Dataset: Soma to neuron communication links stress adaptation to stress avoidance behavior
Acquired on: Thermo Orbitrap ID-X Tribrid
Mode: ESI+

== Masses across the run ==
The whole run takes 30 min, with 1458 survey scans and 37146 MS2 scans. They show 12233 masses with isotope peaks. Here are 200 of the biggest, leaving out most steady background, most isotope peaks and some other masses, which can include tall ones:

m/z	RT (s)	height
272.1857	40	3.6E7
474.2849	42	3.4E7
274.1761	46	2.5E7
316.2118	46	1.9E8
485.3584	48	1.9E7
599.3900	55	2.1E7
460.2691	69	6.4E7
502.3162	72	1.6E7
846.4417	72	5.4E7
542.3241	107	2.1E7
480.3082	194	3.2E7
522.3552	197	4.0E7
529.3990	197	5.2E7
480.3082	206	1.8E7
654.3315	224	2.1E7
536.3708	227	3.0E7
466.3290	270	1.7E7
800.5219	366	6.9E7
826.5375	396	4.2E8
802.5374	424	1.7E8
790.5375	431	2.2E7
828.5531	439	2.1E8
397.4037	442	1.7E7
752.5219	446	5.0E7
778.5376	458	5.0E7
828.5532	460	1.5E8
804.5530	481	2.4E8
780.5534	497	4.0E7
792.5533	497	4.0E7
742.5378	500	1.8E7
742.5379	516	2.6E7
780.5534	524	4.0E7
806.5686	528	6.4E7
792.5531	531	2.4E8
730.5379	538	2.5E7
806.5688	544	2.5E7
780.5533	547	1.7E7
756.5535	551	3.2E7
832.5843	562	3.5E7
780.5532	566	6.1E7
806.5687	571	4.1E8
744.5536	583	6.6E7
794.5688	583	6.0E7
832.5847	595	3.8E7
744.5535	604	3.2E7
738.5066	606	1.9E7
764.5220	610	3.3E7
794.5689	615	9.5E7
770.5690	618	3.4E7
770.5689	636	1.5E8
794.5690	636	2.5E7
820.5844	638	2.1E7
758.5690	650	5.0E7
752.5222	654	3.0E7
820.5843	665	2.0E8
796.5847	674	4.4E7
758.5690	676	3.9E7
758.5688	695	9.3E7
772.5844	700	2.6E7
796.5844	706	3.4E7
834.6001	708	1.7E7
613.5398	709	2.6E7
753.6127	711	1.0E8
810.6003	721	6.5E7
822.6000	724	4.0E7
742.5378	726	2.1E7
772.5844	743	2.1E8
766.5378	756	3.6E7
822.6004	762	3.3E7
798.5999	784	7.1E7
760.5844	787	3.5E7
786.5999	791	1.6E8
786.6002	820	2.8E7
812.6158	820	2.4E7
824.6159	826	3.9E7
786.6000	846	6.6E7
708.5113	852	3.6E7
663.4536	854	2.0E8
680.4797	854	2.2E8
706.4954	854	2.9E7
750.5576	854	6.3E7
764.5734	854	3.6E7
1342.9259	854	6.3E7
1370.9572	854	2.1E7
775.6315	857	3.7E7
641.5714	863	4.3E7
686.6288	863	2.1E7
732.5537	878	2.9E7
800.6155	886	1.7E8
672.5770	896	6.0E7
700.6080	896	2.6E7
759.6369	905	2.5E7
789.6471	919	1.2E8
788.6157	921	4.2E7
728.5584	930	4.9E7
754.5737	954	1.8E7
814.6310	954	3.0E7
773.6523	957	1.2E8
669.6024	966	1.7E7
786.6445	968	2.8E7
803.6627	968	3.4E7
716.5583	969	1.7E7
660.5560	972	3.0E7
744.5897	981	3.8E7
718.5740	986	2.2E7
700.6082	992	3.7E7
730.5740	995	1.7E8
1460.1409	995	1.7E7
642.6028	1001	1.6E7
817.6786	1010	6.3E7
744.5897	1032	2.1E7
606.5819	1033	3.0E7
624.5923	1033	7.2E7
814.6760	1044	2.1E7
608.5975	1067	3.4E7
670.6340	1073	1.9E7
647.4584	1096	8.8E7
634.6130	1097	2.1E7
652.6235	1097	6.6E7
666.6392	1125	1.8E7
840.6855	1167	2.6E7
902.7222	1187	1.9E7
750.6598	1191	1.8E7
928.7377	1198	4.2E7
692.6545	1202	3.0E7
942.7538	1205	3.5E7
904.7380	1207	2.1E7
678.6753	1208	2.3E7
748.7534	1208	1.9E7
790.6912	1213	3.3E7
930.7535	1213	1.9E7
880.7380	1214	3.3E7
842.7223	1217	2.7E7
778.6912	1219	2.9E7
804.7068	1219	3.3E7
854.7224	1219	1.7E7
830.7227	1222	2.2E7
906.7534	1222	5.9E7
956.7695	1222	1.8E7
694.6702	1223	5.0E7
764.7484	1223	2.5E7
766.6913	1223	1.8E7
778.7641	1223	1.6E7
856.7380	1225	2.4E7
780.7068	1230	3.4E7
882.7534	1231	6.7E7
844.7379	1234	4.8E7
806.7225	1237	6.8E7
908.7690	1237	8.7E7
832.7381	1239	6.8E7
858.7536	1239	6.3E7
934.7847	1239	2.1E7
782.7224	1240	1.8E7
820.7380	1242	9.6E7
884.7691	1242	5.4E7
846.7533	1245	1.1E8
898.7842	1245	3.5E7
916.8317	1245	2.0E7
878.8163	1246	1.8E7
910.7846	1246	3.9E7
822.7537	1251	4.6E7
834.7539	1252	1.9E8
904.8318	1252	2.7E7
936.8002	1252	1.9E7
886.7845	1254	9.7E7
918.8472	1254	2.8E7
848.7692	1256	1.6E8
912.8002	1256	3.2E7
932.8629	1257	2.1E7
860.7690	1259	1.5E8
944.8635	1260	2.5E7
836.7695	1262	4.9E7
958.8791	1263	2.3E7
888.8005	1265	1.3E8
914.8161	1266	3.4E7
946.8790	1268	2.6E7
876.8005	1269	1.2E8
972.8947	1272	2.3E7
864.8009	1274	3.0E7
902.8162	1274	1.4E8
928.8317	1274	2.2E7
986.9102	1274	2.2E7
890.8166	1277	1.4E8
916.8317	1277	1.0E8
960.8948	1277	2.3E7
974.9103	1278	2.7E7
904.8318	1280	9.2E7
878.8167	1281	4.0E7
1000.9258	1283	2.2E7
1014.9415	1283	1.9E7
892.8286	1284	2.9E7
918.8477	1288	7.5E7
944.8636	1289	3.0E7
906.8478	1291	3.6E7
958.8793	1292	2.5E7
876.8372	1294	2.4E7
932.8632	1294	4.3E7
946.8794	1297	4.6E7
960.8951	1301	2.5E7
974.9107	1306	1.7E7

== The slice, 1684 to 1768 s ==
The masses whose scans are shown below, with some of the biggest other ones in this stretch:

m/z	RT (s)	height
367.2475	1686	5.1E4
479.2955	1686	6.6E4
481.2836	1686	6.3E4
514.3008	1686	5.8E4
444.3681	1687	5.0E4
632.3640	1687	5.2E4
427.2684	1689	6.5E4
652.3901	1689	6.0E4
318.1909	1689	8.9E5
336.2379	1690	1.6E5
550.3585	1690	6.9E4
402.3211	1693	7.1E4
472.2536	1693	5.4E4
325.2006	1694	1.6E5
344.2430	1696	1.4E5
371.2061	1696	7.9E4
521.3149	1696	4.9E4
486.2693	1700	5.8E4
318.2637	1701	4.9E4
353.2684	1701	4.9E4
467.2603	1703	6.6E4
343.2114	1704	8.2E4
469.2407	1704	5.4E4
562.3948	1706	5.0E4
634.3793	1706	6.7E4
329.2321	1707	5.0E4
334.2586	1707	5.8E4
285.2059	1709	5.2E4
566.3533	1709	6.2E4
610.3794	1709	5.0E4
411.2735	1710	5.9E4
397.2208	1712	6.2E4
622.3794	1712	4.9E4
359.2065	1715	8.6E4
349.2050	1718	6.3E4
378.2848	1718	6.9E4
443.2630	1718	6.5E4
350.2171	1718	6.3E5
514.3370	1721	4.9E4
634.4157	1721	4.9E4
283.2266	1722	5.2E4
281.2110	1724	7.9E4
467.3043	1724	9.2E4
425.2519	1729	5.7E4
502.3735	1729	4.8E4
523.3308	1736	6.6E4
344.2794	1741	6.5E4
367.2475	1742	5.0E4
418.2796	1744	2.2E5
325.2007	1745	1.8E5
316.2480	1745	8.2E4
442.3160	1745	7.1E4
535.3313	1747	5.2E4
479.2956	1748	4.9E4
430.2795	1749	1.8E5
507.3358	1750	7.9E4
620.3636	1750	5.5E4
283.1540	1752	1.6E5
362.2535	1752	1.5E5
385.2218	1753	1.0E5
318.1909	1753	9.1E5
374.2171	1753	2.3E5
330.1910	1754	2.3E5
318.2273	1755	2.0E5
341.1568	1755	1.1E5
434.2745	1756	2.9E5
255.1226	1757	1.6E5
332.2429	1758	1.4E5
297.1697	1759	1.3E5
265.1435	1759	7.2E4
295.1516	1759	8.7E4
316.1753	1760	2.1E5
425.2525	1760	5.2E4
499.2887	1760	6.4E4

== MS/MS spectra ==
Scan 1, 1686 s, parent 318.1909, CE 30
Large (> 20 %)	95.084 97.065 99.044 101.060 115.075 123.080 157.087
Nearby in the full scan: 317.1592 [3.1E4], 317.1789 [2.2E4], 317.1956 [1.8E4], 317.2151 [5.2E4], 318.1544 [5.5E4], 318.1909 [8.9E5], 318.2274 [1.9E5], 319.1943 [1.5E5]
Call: Likely formula C15H24O6 ([M+NH4]+, ion C15H28NO6+).
Assigned peaks:
- 123.080 C8H11O+
- 115.075 C6H11O2+
- 101.060 C5H9O2+
- 99.044 C5H7O2+
- 97.065 C6H9O+

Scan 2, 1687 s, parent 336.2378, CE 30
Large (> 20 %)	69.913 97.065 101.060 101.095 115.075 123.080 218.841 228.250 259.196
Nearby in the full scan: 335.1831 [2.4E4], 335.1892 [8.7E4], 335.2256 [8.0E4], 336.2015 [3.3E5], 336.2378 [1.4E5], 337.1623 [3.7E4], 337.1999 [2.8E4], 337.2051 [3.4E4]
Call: The ion is C16H34NO6+.
Assigned peaks:
- 123.080 C8H11O+
- 115.075 C6H11O2+
- 101.060 C5H9O2+
- 97.065 C6H9O+

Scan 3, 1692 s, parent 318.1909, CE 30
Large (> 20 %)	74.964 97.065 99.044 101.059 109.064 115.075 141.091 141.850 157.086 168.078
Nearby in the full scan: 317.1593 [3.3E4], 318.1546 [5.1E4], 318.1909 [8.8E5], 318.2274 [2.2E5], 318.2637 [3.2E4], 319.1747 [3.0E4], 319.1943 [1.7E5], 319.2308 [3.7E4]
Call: Likely formula C15H24O6 ([M+NH4]+, ion C15H28NO6+).
Assigned peaks:
- 168.078 C9H12O3+•
- 157.086 C8H13O3+
- 141.091 C8H13O2+
- 115.075 C6H11O2+
- 109.064 C7H9O+
- 101.059 C5H9O2+
- 99.044 C5H7O2+
- 97.065 C6H9O+

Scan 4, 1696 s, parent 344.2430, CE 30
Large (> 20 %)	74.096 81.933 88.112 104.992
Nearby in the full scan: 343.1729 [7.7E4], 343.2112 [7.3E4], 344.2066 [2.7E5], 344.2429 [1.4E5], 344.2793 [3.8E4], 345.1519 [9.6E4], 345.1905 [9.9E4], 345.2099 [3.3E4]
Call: The ion is C18H34NO5+.
Assigned peaks:
- 88.112 C5H14N+
- 74.096 C4H12N+

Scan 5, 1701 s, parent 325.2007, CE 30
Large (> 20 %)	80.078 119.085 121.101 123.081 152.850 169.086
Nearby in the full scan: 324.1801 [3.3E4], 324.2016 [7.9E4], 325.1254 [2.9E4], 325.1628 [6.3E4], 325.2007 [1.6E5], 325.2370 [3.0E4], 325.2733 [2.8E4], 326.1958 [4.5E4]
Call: The ion is C18H29O5+.
Assigned peaks:
- 169.086 C9H13O3+
- 123.081 C8H11O+
- 121.101 C9H13+
- 119.085 C9H11+

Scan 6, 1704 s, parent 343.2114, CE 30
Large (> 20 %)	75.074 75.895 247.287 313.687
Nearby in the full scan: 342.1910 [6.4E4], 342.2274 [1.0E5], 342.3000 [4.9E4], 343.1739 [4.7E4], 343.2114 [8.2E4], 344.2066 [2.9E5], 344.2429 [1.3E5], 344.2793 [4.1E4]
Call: Best ion formula, uncertain: C18H31O6+. This ion alone may not settle the call. Much of the strong signal is not assigned to this ion. The spectrum may be mixed.

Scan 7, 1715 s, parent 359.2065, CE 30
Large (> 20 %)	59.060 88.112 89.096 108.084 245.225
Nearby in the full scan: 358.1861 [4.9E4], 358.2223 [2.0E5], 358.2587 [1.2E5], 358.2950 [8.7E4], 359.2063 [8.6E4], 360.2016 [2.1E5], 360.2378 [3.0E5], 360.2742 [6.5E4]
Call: Best ion formula, uncertain: C18H31O7+. This ion alone may not settle the call. Much of the strong signal is not assigned to this ion. The spectrum may be mixed.

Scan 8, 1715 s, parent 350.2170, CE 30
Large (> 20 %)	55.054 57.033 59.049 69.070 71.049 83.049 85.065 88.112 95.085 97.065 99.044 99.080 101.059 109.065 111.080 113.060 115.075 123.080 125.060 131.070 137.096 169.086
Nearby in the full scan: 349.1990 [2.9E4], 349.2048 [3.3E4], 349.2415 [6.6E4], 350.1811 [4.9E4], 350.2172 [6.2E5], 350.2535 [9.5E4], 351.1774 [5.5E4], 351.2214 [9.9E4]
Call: The ion is C16H32NO7+.
Assigned peaks:
- 169.086 C9H13O3+
- 137.096 C9H13O+
- 131.070 C6H11O3+
- 125.060 C7H9O2+
- 123.080 C8H11O+
- 115.075 C6H11O2+
- 113.060 C6H9O2+
- 111.080 C7H11O+
- 109.065 C7H9O+
- 101.059 C5H9O2+
- 99.080 C6H11O+
- 99.044 C5H7O2+
- 97.065 C6H9O+
- 95.085 C7H11+
- 85.065 C5H9O+
- 83.049 C5H7O+
- 71.049 C4H7O+
- 69.070 C5H9+
- 59.049 C3H7O+
- 57.033 C3H5O+
- 55.054 C4H7+

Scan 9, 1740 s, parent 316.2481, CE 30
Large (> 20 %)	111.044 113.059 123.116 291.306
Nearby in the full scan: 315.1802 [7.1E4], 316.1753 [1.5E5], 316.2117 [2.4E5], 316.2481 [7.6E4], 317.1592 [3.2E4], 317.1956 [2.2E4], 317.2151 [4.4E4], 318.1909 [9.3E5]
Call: The ion is C17H34NO4+.
Assigned peaks:
- 123.116 C9H15+
- 113.059 C6H9O2+
- 111.044 C6H7O2+

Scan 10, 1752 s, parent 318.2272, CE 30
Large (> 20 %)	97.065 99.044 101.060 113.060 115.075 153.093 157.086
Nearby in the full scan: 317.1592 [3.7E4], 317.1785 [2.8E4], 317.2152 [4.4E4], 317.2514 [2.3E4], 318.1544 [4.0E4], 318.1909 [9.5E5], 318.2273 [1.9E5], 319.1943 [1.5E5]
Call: Best ion formula, uncertain: C16H32NO5+. The spectrum may be mixed.
Assigned peaks:
- 157.086 C8H13O3+
- 115.075 C6H11O2+
- 113.060 C6H9O2+
- 101.060 C5H9O2+
- 99.044 C5H7O2+
- 97.065 C6H9O+

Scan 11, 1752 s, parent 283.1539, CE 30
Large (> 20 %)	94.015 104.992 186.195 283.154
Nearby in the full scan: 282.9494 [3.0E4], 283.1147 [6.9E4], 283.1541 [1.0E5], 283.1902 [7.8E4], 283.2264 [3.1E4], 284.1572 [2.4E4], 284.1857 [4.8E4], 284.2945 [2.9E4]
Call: Best ion formula, uncertain: C15H23O5+. This ion alone may not settle the call. Much of the strong signal is not assigned to this ion. The spectrum may be mixed.

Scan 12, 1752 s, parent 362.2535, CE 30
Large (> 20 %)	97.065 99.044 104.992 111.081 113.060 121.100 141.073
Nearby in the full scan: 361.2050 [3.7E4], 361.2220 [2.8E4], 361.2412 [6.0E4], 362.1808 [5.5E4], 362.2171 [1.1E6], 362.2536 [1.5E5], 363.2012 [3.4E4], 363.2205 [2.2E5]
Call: Best ion formula, uncertain: C18H36NO6+. The spectrum may be mixed.
Assigned peaks:
- 113.060 C6H9O2+
- 111.081 C7H11O+
- 99.044 C5H7O2+
- 97.065 C6H9O+

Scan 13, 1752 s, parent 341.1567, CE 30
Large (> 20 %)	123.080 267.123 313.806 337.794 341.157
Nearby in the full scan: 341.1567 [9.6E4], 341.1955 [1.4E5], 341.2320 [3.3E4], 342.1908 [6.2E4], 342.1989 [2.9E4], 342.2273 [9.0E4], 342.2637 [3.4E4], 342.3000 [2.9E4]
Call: The ion is C15H26NaO7+. This ion alone may not settle the call.
Assigned peaks:
- 341.157 C15H26NaO7+ precursor
- 267.123 C14H19O5+
- 123.080 C8H11O+

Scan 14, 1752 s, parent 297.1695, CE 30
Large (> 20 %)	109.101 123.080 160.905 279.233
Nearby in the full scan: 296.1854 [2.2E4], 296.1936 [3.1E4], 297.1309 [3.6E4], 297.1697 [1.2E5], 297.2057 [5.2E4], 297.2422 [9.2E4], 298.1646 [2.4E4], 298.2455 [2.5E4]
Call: Best ion formula, uncertain: C16H25O5+. This scan alone may not settle the call. The spectrum may be mixed.

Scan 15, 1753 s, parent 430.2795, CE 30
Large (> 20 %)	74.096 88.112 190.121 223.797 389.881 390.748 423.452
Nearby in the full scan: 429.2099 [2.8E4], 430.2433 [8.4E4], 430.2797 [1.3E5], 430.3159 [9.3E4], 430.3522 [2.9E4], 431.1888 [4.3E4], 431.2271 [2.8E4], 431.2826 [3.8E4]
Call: Best ion formula, uncertain: C22H40NO7+. This scan alone may not settle the call. The spectrum may be mixed.

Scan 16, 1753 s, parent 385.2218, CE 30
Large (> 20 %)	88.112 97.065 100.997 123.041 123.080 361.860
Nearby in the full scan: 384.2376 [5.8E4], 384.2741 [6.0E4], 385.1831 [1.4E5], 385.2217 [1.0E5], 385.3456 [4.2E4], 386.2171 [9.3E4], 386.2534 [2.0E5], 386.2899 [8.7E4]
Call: Best ion formula, uncertain: C20H33O7+. This ion alone may not settle the call. Much of the strong signal is not assigned to this ion. The spectrum may be mixed.

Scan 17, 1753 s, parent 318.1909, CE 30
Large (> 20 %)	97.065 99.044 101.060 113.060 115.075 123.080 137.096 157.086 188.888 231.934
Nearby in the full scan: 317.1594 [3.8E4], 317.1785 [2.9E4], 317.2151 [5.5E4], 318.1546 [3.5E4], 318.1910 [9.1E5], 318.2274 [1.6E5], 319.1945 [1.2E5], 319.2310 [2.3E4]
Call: Likely formula C15H24O6 ([M+NH4]+, ion C15H28NO6+).
Assigned peaks:
- 157.086 C8H13O3+
- 137.096 C9H13O+
- 123.080 C8H11O+
- 115.075 C6H11O2+
- 113.060 C6H9O2+
- 101.060 C5H9O2+
- 99.044 C5H7O2+
- 97.065 C6H9O+

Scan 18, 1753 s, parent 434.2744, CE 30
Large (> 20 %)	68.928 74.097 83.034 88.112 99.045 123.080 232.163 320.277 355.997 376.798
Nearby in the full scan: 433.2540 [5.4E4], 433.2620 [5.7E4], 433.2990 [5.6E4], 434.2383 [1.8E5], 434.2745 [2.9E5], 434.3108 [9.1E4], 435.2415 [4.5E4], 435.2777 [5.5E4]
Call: Best ion formula, uncertain: C21H40NO8+. This scan alone may not settle the call. The spectrum may be mixed.
Assigned peaks:
- 123.080 C8H11O+
- 99.045 C5H7O2+
- 88.112 C5H14N+
- 74.097 C4H12N+

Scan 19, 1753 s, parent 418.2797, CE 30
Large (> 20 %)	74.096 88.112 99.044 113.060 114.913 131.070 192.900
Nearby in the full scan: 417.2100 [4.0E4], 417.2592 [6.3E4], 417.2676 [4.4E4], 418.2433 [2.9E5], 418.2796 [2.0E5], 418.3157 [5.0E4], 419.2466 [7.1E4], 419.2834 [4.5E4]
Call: Best ion formula, uncertain: C21H40NO7+. The spectrum may be mixed.
Assigned peaks:
- 131.070 C6H11O3+
- 113.060 C6H9O2+
- 99.044 C5H7O2+
- 88.112 C5H14N+
- 74.096 C4H12N+

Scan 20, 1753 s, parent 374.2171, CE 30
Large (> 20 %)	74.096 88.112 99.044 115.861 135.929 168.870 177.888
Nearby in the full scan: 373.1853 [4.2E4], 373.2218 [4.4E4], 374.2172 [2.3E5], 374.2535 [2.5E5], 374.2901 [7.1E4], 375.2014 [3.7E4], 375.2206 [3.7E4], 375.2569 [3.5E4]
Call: Best ion formula, uncertain: C18H32NO7+. This scan alone may not settle the call. The spectrum may be mixed.
Assigned peaks:
- 99.044 C5H7O2+
- 88.112 C5H14N+
- 74.096 C4H12N+

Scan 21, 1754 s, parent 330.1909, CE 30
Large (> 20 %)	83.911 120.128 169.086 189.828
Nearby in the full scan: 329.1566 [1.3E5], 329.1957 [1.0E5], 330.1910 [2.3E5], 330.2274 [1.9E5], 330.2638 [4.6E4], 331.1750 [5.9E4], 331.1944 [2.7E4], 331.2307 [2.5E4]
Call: Best ion formula, uncertain: C16H28NO6+. Much of the strong signal is not assigned to this ion. The spectrum may be mixed.

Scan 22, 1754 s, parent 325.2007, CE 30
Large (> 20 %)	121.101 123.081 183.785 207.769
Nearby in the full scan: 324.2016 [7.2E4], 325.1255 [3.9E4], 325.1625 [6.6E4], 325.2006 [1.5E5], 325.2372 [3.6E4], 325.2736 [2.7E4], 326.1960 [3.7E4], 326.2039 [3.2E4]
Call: The ion is C18H29O5+. This scan alone may not settle the call. The spectrum may be mixed.

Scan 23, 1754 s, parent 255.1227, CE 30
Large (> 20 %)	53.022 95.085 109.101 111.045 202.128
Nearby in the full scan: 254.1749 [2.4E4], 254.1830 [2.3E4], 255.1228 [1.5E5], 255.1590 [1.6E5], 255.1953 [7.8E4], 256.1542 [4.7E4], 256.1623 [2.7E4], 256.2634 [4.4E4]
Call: Best ion formula, uncertain: C13H19O5+. This scan alone may not settle the call. The spectrum may be mixed.
Assigned peaks:
- 111.045 C6H7O2+
- 109.101 C8H13+
- 95.085 C7H11+
Structure candidates for C13H18O5 [M+H]+, most likely first:
- CC(=O)C(CC(=O)O)C1=C(O)CC(C)(C)CC1=O (21%)
- Phomalone, CCCC(=O)c1c(OC)cc(O)c(CCO)c1O (5%)
- 3-(4,4-dimethyl-2,6-dioxocyclohexyl)-4-oxopentanoic acid, CC(=O)C(CC(=O)O)C1C(=O)CC(C)(C)CC1=O (3%)
- something else (71%)

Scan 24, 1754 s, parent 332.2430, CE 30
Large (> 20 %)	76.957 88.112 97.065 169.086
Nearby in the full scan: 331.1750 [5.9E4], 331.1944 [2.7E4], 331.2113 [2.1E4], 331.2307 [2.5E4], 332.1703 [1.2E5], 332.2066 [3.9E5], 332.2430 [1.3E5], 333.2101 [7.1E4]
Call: The ion is C17H34NO5+.
Assigned peaks:
- 169.086 C9H13O3+
- 97.065 C6H9O+
- 88.112 C5H14N+

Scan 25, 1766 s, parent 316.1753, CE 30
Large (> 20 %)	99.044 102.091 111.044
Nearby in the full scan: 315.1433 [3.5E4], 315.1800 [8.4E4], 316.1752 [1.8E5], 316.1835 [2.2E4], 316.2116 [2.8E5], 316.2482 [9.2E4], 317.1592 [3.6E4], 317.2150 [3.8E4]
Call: The ion is C15H26NO6+.
Assigned peaks:
- 111.044 C6H7O2+
- 102.091 C5H12NO+
- 99.044 C5H7O2+

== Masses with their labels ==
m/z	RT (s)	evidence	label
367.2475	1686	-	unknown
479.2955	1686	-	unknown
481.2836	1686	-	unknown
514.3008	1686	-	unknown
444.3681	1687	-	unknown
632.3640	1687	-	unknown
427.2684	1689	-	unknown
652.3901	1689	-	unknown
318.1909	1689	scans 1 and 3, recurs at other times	probably C15H24O6 [M+NH4]+ (perhaps background, or a peak's tail)
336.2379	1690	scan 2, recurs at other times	C16H34NO6+ (perhaps background, or a peak's tail)
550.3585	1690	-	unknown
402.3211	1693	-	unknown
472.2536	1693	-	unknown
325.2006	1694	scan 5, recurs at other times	C18H29O5+ (perhaps background, or a peak's tail)
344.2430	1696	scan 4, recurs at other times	C18H34NO5+ (perhaps background, or a peak's tail)
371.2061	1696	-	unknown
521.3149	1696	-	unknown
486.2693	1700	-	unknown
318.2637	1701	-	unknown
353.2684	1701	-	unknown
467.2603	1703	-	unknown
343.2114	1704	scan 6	tentatively C18H31O6+ (the spectrum may be mixed)
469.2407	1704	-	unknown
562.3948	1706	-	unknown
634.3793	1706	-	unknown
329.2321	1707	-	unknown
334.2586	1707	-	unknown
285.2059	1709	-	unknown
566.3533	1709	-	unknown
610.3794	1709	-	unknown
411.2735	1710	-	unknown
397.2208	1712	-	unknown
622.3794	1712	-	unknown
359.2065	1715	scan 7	tentatively C18H31O7+ (the spectrum may be mixed)
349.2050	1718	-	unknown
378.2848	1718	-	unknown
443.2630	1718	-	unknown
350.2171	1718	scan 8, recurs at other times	C16H32NO7+ (perhaps background, or a peak's tail)
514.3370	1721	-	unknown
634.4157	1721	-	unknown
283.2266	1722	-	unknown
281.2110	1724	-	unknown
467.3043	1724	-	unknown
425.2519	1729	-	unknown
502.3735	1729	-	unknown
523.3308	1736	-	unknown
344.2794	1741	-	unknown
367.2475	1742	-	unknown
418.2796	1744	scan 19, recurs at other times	tentatively C21H40NO7+ (the spectrum may be mixed) (perhaps background, or a peak's tail)
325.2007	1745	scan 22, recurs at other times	probably C18H29O5+ (the spectrum may be mixed) (perhaps background, or a peak's tail)
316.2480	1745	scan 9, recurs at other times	C17H34NO4+ (perhaps background, or a peak's tail)
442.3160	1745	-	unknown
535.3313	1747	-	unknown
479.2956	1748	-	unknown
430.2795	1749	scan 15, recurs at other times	tentatively C22H40NO7+ (the spectrum may be mixed) (perhaps background, or a peak's tail)
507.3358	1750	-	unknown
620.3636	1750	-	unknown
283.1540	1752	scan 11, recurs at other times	tentatively C15H23O5+ (the spectrum may be mixed) (perhaps background, or a peak's tail)
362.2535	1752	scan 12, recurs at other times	tentatively C18H36NO6+ (the spectrum may be mixed) (perhaps background, or a peak's tail)
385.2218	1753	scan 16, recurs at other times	tentatively C20H33O7+ (the spectrum may be mixed) (perhaps background, or a peak's tail)
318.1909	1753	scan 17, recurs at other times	probably C15H24O6 [M+NH4]+ (perhaps background, or a peak's tail)
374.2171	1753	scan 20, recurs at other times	tentatively C18H32NO7+ (the spectrum may be mixed) (perhaps background, or a peak's tail)
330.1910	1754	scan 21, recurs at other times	tentatively C16H28NO6+ (the spectrum may be mixed) (perhaps background, or a peak's tail)
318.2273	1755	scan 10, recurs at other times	tentatively C16H32NO5+ (the spectrum may be mixed) (perhaps background, or a peak's tail)
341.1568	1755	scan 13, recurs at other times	probably C15H26NaO7+ (perhaps background, or a peak's tail)
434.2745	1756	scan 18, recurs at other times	tentatively C21H40NO8+ (the spectrum may be mixed) (perhaps background, or a peak's tail)
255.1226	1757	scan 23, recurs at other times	tentatively C13H19O5+ (the spectrum may be mixed) (perhaps background, or a peak's tail)
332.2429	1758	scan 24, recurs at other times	C17H34NO5+ (perhaps background, or a peak's tail)
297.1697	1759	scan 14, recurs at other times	tentatively C16H25O5+ (the spectrum may be mixed) (perhaps background, or a peak's tail)
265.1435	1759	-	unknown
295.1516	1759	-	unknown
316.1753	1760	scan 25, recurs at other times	C15H26NO6+ (perhaps background, or a peak's tail)
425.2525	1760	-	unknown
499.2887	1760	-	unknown